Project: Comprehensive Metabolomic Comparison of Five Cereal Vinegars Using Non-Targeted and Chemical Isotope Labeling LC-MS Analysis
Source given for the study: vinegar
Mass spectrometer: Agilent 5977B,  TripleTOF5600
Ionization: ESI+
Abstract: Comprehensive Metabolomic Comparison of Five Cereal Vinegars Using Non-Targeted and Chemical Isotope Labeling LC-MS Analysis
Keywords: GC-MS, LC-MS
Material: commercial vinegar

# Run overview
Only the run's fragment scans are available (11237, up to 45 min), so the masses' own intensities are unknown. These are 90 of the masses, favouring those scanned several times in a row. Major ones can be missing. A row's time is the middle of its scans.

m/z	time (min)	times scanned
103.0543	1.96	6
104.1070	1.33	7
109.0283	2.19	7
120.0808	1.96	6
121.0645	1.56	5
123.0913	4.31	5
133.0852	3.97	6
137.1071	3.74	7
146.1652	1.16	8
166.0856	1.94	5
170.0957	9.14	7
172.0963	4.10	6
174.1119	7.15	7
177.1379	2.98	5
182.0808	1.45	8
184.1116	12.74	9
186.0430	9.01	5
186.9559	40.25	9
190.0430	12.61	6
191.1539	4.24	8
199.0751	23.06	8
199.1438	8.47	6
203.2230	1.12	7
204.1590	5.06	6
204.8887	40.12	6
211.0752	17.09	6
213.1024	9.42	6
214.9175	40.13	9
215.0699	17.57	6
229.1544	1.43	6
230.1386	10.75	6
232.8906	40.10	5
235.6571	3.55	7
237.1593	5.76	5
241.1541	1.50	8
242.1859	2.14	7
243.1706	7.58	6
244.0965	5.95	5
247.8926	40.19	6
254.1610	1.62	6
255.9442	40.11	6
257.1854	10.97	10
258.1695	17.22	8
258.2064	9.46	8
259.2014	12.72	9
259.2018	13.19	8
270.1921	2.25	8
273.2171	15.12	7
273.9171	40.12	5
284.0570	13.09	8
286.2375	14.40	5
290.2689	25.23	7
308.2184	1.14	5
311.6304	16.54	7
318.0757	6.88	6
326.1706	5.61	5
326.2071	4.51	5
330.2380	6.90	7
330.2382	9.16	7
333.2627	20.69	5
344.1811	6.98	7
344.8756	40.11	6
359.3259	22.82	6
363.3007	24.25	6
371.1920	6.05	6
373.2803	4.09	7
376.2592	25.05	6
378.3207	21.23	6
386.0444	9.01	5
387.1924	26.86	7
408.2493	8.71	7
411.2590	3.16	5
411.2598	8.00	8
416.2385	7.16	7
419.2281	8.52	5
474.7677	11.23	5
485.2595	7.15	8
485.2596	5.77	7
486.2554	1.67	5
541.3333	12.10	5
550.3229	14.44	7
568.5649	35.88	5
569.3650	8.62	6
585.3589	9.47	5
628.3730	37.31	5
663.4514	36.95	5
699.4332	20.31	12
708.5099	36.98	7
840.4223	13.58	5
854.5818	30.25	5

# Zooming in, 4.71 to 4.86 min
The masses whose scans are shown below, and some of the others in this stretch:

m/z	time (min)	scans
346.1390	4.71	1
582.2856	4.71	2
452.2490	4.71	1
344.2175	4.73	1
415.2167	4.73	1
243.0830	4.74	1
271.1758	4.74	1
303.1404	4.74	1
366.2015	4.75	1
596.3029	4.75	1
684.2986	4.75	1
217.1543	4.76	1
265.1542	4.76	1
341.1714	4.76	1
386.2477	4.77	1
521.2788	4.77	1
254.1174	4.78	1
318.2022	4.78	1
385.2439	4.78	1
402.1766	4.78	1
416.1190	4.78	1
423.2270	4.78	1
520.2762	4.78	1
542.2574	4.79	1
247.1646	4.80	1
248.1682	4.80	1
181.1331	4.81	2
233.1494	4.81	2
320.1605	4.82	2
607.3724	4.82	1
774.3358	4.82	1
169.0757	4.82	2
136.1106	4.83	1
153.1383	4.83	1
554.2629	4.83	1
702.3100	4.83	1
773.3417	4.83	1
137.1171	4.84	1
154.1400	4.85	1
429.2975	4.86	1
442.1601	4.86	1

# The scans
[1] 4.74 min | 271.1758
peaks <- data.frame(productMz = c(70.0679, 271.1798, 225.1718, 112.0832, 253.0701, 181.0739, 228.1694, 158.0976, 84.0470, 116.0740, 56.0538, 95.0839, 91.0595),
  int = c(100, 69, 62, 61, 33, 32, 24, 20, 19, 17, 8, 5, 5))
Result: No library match. No formula scored well. Neutral losses: CH2O2 to 225.1718.

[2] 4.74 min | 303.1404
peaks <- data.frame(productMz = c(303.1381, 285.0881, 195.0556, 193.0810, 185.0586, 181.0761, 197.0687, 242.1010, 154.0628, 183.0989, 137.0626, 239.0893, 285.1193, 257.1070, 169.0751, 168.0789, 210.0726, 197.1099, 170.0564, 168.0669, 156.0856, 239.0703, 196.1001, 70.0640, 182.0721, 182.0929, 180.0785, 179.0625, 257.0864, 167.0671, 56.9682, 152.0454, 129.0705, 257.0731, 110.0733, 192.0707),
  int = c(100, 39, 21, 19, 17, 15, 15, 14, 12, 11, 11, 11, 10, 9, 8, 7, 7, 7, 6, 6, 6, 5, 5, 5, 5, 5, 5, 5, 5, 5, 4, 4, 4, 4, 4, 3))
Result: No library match. No formula scored well. Small ions: 152.0454 C6H6N3O2+, 129.0705 C10H9+.

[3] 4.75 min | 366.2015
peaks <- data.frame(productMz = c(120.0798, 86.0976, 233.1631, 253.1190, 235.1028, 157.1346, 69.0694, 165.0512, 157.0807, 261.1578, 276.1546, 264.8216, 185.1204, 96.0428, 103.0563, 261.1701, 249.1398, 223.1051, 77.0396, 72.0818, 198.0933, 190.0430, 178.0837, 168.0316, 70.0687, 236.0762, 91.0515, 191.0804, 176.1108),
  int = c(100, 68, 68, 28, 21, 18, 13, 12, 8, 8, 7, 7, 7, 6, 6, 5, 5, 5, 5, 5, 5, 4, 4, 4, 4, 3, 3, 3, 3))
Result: The ion is C18H28N3O5+.
Peaks:
  69.0694 C5H9+
  72.0818 C4H10N+
  77.0396 C6H5+
  86.0976 C5H12N+
  157.1346 C8H17N2O+
  165.0512 C4H9N2O5+
  249.1398 C17H17N2+
  253.1190 C12H17N2O4+
  261.1701 C13H25O5+
  276.1546 C11H22N3O5+ loss of C7H6

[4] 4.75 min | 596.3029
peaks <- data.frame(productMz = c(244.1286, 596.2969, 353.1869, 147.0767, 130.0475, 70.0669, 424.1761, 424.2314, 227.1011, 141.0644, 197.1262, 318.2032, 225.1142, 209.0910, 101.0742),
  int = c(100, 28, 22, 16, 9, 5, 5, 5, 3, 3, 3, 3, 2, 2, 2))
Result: Ion C26H42N7O9+, likely [M+H]+ of C26H41N7O9; structure open.
Peaks:
  147.0767 C5H11N2O3+
  244.1286 C10H18N3O4+
  353.1869 C21H25N2O3+

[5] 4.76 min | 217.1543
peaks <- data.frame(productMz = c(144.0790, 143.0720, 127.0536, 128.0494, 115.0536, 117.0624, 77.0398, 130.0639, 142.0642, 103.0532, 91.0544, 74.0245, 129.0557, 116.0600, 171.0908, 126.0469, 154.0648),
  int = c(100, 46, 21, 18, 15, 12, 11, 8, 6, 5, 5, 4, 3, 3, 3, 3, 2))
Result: Tentative composition C10H21N2O3+. This spectrum alone may not be enough to confirm it.
Peaks:
  74.0245 C2H4NO2+
  91.0544 C7H7+
  115.0536 C9H7+

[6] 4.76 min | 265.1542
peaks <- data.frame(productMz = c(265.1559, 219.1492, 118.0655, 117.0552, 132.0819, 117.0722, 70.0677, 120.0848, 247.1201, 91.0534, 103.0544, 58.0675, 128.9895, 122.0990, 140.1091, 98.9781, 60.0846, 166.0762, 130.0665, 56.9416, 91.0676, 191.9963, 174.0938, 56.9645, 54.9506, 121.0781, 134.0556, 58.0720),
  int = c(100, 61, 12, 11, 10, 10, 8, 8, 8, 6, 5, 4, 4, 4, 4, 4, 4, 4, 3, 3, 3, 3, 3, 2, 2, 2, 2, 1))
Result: Ion C14H21N2O3+, likely [M+H]+ of C14H20N2O3; structure open.
Peaks:
  91.0534 C7H7+
  103.0544 C8H7+
  117.0552 C5H9O3+
  118.0655 C8H8N+
  132.0819 C9H10N+
  219.1492 C13H19N2O+ loss of CH2O2
  247.1201 C14H17NO3+•
  265.1559 C14H21N2O3+ precursor

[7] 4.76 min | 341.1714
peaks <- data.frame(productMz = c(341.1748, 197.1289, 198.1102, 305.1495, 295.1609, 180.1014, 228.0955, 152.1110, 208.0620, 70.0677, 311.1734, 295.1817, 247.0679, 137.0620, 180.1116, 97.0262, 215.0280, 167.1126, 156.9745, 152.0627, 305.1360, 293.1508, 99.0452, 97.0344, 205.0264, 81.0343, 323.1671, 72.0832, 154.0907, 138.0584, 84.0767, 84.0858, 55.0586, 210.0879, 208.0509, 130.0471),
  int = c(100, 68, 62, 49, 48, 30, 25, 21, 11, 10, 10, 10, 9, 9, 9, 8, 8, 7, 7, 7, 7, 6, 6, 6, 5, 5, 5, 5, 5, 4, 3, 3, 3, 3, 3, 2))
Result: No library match. No formula scored well. Small ions: 99.0452 C5H7O2+, 81.0343 C5H5O+.

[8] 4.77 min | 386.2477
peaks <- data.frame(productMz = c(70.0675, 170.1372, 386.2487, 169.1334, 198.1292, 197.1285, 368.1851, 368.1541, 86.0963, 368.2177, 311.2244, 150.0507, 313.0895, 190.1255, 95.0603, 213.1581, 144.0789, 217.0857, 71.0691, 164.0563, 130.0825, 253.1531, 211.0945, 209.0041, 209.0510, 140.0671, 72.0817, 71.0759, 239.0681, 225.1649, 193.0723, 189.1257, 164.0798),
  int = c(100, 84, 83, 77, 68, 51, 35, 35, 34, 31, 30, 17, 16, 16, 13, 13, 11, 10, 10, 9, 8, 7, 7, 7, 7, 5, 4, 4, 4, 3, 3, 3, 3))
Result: The ion is C18H33N4O5+. The selected precursor is its M+1 isotope peak.

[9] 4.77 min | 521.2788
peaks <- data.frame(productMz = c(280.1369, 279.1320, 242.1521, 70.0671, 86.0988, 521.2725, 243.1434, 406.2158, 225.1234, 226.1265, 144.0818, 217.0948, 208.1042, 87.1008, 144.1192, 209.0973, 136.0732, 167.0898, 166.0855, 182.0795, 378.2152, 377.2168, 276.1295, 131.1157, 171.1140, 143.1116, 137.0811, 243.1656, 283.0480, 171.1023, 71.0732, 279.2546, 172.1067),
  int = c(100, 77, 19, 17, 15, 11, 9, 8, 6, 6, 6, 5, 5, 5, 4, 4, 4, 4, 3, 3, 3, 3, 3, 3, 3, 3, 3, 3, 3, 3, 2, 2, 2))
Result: Ion C25H38N5O7+, likely [M+H]+ of C25H37N5O7; structure open. The selected precursor is its M+1 isotope peak.

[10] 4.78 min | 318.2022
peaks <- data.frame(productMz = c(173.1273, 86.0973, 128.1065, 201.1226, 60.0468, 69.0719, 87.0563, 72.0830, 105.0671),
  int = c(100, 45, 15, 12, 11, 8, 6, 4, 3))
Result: Tentative composition C14H28N3O5+. This spectrum alone may not be enough to confirm it.

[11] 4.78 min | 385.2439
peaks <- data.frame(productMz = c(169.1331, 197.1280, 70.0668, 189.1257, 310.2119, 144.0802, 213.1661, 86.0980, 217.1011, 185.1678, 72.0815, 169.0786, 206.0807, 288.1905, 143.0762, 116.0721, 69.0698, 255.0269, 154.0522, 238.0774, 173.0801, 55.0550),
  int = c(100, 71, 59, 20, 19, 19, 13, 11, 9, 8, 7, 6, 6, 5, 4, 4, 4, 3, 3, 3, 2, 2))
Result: Ion C18H33N4O5+, likely [M+H]+ of C18H32N4O5; structure open.
Peaks:
  72.0815 C4H10N+
  144.0802 C10H10N+
  169.1331 C9H17N2O+
  189.1257 C11H15N3+•
  197.1280 C10H17N2O2+
  206.0807 C11H12NO3+
  288.1905 C13H26N3O4+ loss of C5H7NO
  310.2119 C16H28N3O3+ loss of C2H5NO2
Ranked candidates for C18H32N4O5 [M+H]+:
  CC(C)CC(NC(=O)C(NC(=O)C1CCCN1)C(C)C)C(=O)NCC(=O)O (in silico): 0.09
  CCC(C)C(NC(=O)C(NC(=O)C1CCCN1)C(C)C)C(=O)NCC(=O)O (in silico): 0.06
  something else: 0.85

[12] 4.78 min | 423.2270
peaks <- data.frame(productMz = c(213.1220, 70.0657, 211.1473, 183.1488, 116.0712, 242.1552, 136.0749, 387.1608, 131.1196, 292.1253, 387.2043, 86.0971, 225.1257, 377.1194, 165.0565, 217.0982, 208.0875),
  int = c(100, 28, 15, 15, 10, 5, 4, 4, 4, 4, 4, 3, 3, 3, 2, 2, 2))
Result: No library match. No formula scored well. Small ions: 116.0712 C5H10NO2+, 70.0657 C4H8N+.

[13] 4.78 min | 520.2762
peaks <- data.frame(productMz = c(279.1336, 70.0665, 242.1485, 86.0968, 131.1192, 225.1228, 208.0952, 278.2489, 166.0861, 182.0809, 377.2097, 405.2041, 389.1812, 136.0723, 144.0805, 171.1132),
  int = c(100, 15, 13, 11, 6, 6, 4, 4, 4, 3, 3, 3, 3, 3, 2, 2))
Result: Ion C25H38N5O7+, likely [M+H]+ of C25H37N5O7; structure open.
Peaks:
  86.0968 C5H12N+
  225.1228 C11H17N2O3+
  278.2489 C18H32NO+
  279.1336 C14H19N2O4+
Ranked candidates for C25H37N5O7 [M+H]+:
  CC(C)CC(N)C(=O)NC(CCC(N)=O)C(=O)N1CCCC1C(=O)NC(Cc1ccc(O)cc1)C(=O)O (in silico): 0.06
  CCC(C)C(N)C(=O)NC(CCC(N)=O)C(=O)N1CCCC1C(=O)NC(Cc1ccc(O)cc1)C(=O)O (in silico): 0.04
  something else: 0.90

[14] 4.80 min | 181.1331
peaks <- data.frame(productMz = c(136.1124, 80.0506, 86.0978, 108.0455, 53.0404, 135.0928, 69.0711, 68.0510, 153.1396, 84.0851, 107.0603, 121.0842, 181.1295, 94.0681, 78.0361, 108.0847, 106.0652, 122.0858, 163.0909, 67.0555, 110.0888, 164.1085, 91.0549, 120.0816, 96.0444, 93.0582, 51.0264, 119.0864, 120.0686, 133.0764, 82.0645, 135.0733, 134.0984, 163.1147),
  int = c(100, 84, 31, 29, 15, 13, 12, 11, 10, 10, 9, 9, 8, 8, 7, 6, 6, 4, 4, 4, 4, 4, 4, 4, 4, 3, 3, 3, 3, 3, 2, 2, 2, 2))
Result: Ion C10H17N2O+, likely [M+H]+ of C10H16N2O; structure open.
Peaks:
  69.0711 C5H9+
  80.0506 C5H6N+
  91.0549 C7H7+ loss of C3H10N2O
  106.0652 C7H8N+ loss of C3H9NO
  107.0603 C6H7N2+ loss of C4H10O
  108.0455 C6H6NO+ loss of C4H11N
  120.0816 C8H10N+ loss of C2H7NO
  135.0928 C8H11N2+ loss of C2H6O
  136.1124 C9H14N+ loss of CH3NO
  153.1396 C9H17N2+ loss of CO
Ranked candidates for C10H16N2O [M+H]+:
  NCCCCCn1cccc1C=O (in silico): 0.16
  something else: 0.84

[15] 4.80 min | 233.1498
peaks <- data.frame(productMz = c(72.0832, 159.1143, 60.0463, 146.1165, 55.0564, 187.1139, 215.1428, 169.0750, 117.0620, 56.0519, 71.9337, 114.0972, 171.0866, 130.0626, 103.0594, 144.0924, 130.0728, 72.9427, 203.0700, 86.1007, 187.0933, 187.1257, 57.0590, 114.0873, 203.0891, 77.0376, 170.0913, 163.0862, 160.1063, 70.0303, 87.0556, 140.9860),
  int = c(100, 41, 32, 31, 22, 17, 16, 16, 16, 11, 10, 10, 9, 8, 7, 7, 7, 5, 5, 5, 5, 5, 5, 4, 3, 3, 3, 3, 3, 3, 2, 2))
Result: Tentative composition C10H21N2O4+. This spectrum alone may not be enough to confirm it. Some main peaks are unassigned, so the spectrum may be mixed.

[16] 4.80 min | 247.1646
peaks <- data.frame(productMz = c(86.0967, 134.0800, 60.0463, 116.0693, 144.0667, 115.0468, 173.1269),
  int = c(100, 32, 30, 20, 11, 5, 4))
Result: Ion C11H23N2O4+, likely [M+H]+ of C11H22N2O4; structure open. This scan alone may not settle the call.
Peaks:
  86.0967 C5H12N+
  144.0667 C6H10NO3+

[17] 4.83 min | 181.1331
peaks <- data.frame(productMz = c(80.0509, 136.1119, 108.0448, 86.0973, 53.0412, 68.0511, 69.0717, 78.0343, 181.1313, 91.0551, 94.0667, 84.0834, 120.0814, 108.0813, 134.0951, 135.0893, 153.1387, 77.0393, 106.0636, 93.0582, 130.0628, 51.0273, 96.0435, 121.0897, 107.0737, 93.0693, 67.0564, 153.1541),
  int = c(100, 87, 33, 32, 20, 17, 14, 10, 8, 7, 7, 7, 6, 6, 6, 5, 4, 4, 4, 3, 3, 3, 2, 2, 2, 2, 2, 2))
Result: Ion C10H17N2O+, likely [M+H]+ of C10H16N2O; structure open.
Peaks:
  78.0343 C5H4N+
  86.0973 C5H12N+ loss of C5H5NO
  91.0551 C7H7+ loss of C3H10N2O
  108.0448 C6H6NO+ loss of C4H11N
  108.0813 C7H10N+ loss of C3H7NO
  120.0814 C8H10N+ loss of C2H7NO
  136.1119 C9H14N+ loss of CH3NO
Ranked candidates for C10H16N2O [M+H]+:
  NCCCCCn1cccc1C=O (in silico): 0.16
  something else: 0.84

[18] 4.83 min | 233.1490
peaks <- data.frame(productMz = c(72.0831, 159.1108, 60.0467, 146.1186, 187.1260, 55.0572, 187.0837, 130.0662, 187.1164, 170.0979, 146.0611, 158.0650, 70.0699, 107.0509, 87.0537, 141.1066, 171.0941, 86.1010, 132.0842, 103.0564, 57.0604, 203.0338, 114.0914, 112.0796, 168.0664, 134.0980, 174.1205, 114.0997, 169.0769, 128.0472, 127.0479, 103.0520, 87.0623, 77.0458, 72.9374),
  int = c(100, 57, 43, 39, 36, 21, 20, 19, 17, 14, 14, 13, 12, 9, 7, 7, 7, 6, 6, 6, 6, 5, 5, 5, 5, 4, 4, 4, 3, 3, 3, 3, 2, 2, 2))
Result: Tentative composition C10H21N2O4+. This spectrum alone may not be enough to confirm it. Some main peaks are unassigned, so the spectrum may be mixed.

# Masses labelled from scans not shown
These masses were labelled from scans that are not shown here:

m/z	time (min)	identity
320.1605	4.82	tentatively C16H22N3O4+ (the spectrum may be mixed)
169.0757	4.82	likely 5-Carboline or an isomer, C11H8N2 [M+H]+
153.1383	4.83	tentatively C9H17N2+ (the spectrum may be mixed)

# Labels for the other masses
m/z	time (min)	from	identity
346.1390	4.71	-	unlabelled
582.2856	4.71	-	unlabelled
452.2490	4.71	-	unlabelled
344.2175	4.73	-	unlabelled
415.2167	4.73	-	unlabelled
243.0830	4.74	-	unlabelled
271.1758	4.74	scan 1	unlabelled
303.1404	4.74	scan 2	unlabelled
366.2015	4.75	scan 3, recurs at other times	C18H28N3O5+ (perhaps background, or a peak's tail)
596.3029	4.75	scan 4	probably C26H41N7O9 [M+H]+
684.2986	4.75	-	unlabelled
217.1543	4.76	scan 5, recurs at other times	tentatively C10H21N2O3+ (perhaps background, or a peak's tail)
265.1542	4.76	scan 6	probably C14H20N2O3 [M+H]+
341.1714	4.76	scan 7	unlabelled
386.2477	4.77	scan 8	perhaps an isotope peak of C18H33N4O5+
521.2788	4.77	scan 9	perhaps an isotope peak of C25H38N5O7+
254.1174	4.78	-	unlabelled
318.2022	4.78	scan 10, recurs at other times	tentatively C14H28N3O5+ (perhaps background, or a peak's tail)
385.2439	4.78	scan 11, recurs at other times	probably C18H32N4O5 [M+H]+ (perhaps background, or a peak's tail)
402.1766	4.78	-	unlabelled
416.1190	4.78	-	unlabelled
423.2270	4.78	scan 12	unlabelled
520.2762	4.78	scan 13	probably C25H37N5O7 [M+H]+
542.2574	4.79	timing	probably [M+Na]+ of the molecule that gives 520.2762 (C25H37N5O7)
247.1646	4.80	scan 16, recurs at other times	probably C11H22N2O4 [M+H]+ (perhaps background, or a peak's tail)
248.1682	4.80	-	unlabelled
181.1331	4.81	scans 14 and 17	probably C10H16N2O [M+H]+
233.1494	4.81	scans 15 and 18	tentatively C10H21N2O4+ (the spectrum may be mixed)
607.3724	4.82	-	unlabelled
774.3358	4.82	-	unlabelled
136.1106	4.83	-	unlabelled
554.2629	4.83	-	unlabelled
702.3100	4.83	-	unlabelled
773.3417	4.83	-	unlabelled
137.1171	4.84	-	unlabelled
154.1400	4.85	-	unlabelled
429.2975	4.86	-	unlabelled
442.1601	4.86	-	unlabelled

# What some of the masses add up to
- At 4.78 min, 2 masses probably come from one molecule, C25H37N5O7: 520.2762 [M+H]+ and 542.2574 [M+Na]+.